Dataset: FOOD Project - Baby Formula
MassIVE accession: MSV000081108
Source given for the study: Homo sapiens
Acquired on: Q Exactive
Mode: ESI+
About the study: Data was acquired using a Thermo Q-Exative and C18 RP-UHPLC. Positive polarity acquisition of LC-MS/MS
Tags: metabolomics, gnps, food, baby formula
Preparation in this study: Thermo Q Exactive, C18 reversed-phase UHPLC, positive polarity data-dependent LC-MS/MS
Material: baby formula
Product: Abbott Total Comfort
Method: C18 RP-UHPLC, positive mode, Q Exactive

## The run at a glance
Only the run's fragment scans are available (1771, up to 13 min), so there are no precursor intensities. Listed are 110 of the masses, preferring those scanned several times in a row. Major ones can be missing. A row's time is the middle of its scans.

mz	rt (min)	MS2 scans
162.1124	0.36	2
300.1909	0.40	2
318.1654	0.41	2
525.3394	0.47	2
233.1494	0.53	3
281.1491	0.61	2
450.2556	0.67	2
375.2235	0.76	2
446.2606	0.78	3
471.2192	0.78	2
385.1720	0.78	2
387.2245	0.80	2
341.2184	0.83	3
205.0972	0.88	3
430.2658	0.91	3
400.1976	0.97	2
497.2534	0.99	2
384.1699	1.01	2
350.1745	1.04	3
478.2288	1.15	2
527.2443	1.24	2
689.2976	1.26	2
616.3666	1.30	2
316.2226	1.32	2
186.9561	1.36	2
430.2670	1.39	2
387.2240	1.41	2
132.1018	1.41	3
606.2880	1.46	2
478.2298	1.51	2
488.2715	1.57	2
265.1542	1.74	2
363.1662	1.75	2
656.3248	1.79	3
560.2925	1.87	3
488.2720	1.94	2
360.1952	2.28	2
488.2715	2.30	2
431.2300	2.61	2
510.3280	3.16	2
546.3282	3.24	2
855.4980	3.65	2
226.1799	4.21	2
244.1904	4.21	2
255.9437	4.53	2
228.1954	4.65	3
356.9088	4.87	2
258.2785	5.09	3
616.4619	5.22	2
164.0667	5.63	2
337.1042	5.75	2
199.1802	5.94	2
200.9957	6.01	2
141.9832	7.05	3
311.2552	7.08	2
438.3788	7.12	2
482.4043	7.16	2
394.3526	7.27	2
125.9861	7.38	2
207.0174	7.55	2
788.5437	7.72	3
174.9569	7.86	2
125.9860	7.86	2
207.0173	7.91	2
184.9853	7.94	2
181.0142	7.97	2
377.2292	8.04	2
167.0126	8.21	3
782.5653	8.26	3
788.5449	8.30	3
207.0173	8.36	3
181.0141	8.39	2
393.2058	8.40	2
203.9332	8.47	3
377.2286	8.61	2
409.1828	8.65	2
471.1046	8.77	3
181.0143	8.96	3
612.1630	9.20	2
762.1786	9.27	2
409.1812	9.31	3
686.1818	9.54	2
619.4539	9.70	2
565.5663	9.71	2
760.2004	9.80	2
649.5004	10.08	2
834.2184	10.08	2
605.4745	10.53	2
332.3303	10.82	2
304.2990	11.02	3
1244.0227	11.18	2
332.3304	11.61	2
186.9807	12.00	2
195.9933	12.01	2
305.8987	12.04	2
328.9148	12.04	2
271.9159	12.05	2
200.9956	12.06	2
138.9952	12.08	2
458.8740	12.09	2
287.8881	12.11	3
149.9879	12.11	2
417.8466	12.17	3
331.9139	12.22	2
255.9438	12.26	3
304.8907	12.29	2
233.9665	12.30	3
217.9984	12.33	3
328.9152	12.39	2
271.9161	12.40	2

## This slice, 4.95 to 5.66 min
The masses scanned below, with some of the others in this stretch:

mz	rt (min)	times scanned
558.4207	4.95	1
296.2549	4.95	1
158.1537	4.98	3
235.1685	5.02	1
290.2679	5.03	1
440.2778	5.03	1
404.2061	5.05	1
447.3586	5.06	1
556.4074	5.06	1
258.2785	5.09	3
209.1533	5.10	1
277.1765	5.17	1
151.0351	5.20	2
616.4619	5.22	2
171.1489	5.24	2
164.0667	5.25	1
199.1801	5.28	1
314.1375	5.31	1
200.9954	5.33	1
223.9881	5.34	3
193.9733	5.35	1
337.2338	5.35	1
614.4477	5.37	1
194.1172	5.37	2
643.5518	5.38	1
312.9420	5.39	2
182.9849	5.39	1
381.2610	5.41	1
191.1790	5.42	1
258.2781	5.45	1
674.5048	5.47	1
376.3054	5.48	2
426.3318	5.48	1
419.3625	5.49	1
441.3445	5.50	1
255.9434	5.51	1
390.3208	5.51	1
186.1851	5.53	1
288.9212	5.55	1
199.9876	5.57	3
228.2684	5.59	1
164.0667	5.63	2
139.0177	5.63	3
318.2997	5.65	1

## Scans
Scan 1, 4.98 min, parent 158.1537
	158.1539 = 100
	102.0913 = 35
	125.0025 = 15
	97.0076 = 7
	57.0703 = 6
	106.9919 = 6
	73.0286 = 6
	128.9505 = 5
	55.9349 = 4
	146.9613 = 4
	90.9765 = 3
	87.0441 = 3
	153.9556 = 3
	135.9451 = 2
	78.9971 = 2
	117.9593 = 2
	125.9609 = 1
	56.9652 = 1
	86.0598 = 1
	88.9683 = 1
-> C9H20NO+; most likely C9H19NO as [M+H]+. No structure assigned.

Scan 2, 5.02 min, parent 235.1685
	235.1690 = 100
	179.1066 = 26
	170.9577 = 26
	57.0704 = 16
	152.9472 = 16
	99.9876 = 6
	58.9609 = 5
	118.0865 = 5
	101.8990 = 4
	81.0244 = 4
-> Ion formula probably C15H23O2+. The call may need more than this one scan.

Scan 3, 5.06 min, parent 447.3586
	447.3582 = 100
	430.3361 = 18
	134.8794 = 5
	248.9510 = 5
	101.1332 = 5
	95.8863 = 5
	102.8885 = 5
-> Ion formula probably C27H47N2O3+. A better scan would help confirm this.

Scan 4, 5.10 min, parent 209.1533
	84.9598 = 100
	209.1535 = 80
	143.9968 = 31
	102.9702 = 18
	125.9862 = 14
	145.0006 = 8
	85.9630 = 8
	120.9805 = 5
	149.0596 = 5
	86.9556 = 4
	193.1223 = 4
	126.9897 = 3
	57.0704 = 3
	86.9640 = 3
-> Ion formula probably C13H21O2+. The call may need more than this one scan. Some main peaks are unassigned, so the spectrum may be mixed.

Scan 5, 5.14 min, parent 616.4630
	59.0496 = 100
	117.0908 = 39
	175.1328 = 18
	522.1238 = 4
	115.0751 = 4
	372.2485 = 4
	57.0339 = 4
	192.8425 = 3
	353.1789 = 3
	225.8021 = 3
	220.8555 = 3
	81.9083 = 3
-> [M+NH4]+ of C30H62O11, probably PPG (10), CC(O)COC(C)COC(C)COC(C)COC(C)COC(C)COC(C)COC(C)COC(C)COC(C)CO.
Peak formulas, by exact mass: 175.1328 C9H19O3+; 117.0908 C6H13O2+; 115.0751 C6H11O2+; 59.0496 C3H7O+
Possible structures for C30H62O11 [M+NH4]+ (probability): PPG (10), CC(O)COC(C)COC(C)COC(C)COC(C)COC(C)COC(C)COC(C)COC(C)COC(C)CO, p=81%; CC(O)COC(C)COC(C)COC(C)COC(C)COCC(C)OCC(C)OCC(C)OCC(C)OCC(C)O, p=6%; something else, p=13%

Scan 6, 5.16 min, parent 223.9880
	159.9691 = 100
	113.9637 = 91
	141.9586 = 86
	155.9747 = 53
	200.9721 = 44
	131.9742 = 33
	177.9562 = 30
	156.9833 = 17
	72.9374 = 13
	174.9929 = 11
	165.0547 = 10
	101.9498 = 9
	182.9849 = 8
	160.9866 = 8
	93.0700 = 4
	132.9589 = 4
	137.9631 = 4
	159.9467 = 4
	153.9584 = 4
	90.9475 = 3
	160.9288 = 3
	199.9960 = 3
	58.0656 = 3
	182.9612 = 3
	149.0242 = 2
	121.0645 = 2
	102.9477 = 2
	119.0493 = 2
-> Likely inorganic or metal-containing ion.

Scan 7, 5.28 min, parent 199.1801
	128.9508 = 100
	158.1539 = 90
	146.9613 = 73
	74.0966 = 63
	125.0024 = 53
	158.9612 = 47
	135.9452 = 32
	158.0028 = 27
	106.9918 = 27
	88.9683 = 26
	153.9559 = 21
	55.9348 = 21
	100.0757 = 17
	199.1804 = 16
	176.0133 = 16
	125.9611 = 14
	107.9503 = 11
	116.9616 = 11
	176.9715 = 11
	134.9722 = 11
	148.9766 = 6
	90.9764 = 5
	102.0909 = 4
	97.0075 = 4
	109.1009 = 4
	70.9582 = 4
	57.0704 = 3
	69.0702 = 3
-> Ion formula probably C11H23N2O+. Some main peaks are unassigned, so the spectrum may be mixed.

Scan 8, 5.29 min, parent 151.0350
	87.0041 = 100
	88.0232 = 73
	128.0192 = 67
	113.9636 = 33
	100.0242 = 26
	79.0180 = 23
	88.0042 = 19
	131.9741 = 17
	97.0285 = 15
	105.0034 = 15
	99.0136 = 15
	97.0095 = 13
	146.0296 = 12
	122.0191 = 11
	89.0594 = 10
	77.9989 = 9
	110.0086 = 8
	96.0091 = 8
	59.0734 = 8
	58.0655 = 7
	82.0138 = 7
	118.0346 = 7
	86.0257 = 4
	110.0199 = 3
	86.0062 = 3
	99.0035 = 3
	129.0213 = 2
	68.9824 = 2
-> Reads as magnesium adduct ion (MgC5H7N2O2+).

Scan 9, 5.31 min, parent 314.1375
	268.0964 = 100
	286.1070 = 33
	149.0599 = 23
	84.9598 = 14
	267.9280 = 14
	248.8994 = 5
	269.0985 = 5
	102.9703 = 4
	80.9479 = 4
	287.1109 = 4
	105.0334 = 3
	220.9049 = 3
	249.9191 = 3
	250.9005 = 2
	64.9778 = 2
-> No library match. Formula candidates: C18H20NO4+, score 0.44. Losses from the precursor: C2H4 to 286.1070, C2H6O to 268.0964.

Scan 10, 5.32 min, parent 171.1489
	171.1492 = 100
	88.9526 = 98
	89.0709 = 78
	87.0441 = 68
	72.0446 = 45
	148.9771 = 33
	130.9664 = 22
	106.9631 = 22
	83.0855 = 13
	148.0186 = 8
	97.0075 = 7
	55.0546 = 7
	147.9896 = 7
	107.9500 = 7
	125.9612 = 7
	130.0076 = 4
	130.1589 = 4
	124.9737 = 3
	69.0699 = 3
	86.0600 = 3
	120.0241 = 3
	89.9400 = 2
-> C9H19N2O+; most likely C9H18N2O as [M+H]+. No structure assigned. Some main peaks are unassigned, so the spectrum may be mixed.

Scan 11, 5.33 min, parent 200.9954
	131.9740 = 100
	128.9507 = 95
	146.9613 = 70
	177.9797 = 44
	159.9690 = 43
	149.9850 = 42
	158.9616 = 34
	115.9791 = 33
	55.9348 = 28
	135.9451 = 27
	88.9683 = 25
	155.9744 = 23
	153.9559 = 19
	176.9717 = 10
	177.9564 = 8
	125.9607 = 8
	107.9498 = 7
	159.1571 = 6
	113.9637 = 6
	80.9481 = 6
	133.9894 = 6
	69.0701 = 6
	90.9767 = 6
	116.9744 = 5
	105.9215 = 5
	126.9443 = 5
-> Likely inorganic or metal-containing ion.

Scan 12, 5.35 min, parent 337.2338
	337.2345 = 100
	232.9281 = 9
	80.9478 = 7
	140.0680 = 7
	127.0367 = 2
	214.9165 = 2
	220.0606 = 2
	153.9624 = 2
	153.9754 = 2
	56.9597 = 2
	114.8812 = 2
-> Ion formula probably C18H34NaO4+. This ion alone may not settle the call.

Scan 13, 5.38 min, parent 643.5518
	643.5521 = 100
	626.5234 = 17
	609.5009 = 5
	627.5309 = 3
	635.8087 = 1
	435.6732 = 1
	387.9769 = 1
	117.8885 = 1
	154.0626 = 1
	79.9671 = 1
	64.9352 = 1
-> Likely inorganic or metal-containing ion.

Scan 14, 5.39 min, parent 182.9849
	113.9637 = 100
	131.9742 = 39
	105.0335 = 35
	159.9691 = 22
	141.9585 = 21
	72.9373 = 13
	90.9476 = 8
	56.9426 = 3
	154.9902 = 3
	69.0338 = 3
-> Likely inorganic or metal-containing ion.

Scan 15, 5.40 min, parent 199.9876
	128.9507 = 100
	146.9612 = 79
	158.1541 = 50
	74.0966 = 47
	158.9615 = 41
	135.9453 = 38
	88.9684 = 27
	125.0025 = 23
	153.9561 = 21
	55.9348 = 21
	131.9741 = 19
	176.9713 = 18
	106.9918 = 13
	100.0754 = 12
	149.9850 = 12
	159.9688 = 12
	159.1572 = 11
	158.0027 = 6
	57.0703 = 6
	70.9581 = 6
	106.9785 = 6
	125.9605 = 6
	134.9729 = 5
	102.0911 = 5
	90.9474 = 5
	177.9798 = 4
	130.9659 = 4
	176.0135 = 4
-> Likely inorganic or metal-containing ion.

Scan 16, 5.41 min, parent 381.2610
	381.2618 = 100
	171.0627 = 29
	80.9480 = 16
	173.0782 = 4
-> C20H38NaO5+; most likely C20H38O5 as [M+Na]+. No structure assigned. This ion alone may not settle the call.
Peak formulas, by exact mass: 381.2618 precursor; 173.0782 C6H14NaO4+; 171.0627 C6H12NaO4+

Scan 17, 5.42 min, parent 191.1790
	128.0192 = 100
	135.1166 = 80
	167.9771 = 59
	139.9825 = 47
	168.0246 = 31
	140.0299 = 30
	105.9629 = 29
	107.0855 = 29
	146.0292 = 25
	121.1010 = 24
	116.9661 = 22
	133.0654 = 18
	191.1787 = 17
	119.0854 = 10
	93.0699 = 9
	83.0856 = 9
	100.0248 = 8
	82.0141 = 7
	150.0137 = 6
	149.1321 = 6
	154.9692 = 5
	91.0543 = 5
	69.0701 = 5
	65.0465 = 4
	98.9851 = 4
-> Ion formula probably C14H23+. Some main peaks are unassigned, so the spectrum may be mixed.

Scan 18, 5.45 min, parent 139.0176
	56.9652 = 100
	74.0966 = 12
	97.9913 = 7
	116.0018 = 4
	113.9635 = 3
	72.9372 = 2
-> Likely inorganic or metal-containing ion.

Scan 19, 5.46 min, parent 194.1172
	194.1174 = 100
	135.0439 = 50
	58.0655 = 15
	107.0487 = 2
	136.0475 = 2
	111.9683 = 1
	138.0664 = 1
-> Tentatively (4-carboxyphenyl)methyl-trimethylazanium, C[N+](C)(C)Cc1ccc(C(=O)O)cc1 (C11H16NO2, [M]+).
Peak formulas, by exact mass: 194.1174 precursor; 135.0439 C8H7O2+ (C3H9N lost); 107.0487 C7H7O+ (C4H9NO lost); 58.0655 C3H8N+
Possible structures for C11H16NO2 [M]+ (probability): (4-carboxyphenyl)methyl-trimethylazanium, C[N+](C)(C)Cc1ccc(C(=O)O)cc1, p=58%; (3-carboxyphenyl)methyl-trimethylazanium, C[N+](C)(C)Cc1cccc(C(=O)O)c1, p=6%; something else, p=36%

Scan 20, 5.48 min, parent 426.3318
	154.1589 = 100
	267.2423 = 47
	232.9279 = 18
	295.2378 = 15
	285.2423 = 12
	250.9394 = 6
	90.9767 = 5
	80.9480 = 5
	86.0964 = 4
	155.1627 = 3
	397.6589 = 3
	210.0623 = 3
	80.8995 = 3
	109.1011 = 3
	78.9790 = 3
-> Ion formula probably C23H44N3O4+.
Peak formulas, by exact mass: 295.2378 C17H31N2O2+; 285.2423 C17H33O3+; 267.2423 C16H31N2O+; 154.1589 C10H20N+

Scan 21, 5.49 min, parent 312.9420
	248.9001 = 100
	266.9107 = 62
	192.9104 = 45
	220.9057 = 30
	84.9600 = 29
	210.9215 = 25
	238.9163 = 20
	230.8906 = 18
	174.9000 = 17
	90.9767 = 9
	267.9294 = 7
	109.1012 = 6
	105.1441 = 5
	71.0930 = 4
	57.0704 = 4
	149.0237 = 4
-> Likely inorganic or metal-containing ion.

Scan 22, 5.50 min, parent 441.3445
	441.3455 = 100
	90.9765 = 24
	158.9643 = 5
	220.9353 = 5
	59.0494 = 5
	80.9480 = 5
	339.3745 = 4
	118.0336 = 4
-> The ion is C26H46N2NaO2+. This ion alone may not settle the call.

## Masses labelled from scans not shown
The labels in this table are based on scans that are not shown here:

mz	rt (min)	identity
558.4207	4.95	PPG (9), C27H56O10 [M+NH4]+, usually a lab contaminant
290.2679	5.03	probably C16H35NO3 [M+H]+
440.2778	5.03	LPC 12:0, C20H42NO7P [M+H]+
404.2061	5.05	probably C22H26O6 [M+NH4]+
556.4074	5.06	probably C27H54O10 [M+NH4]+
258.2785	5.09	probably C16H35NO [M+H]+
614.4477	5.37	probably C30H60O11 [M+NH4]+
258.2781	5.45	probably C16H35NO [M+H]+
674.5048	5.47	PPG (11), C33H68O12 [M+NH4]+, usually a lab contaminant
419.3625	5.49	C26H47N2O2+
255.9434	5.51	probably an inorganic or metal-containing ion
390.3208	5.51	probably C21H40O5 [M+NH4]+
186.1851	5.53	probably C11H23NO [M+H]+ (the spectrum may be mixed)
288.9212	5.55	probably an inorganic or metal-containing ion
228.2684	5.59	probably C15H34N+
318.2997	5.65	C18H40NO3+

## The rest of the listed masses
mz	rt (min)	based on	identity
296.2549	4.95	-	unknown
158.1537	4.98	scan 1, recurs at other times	probably C9H19NO [M+H]+ (perhaps background, or a peak's tail)
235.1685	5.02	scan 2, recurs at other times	tentatively C15H23O2+ (perhaps background, or a peak's tail)
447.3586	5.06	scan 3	tentatively C27H47N2O3+
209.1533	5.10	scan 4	tentatively C13H21O2+ (the spectrum may be mixed)
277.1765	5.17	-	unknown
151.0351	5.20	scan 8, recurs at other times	probably a magnesium adduct ion (perhaps background, or a peak's tail)
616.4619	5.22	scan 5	likely PPG (10), C30H62O11 [M+NH4]+, usually a lab contaminant
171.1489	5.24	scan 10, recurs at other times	probably C9H18N2O [M+H]+ (the spectrum may be mixed) (perhaps background, or a peak's tail)
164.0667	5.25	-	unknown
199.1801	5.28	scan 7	tentatively C11H23N2O+ (the spectrum may be mixed)
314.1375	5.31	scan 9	unknown
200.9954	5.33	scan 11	probably an inorganic or metal-containing ion
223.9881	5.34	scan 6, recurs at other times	probably an inorganic or metal-containing ion (perhaps background, or a peak's tail)
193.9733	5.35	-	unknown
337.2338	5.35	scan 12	tentatively C18H34NaO4+
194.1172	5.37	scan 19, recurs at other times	tentatively (4-carboxyphenyl)methyl-trimethylazanium, C11H16NO2 [M]+, usually a lab contaminant (perhaps background, or a peak's tail)
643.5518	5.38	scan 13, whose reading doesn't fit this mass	unknown
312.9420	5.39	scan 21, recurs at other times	probably an inorganic or metal-containing ion (perhaps background, or a peak's tail)
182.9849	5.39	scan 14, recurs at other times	probably an inorganic or metal-containing ion (perhaps background, or a peak's tail)
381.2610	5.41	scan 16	probably C20H38O5 [M+Na]+
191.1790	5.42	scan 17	tentatively C14H23+ (the spectrum may be mixed)
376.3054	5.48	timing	probably [M+NH4]+ of the molecule that gives 381.2610 (C20H38O5)
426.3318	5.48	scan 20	tentatively C23H44N3O4+
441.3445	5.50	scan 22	probably C26H46N2NaO2+
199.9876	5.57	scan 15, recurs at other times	probably an inorganic or metal-containing ion (perhaps background, or a peak's tail)
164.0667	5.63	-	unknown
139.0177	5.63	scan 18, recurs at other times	probably an inorganic or metal-containing ion (perhaps background, or a peak's tail)

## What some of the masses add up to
- At 5.41 min, 2 masses probably come from one molecule, C20H38O5: 381.2610 [M+Na]+ and 376.3054 [M+NH4]+.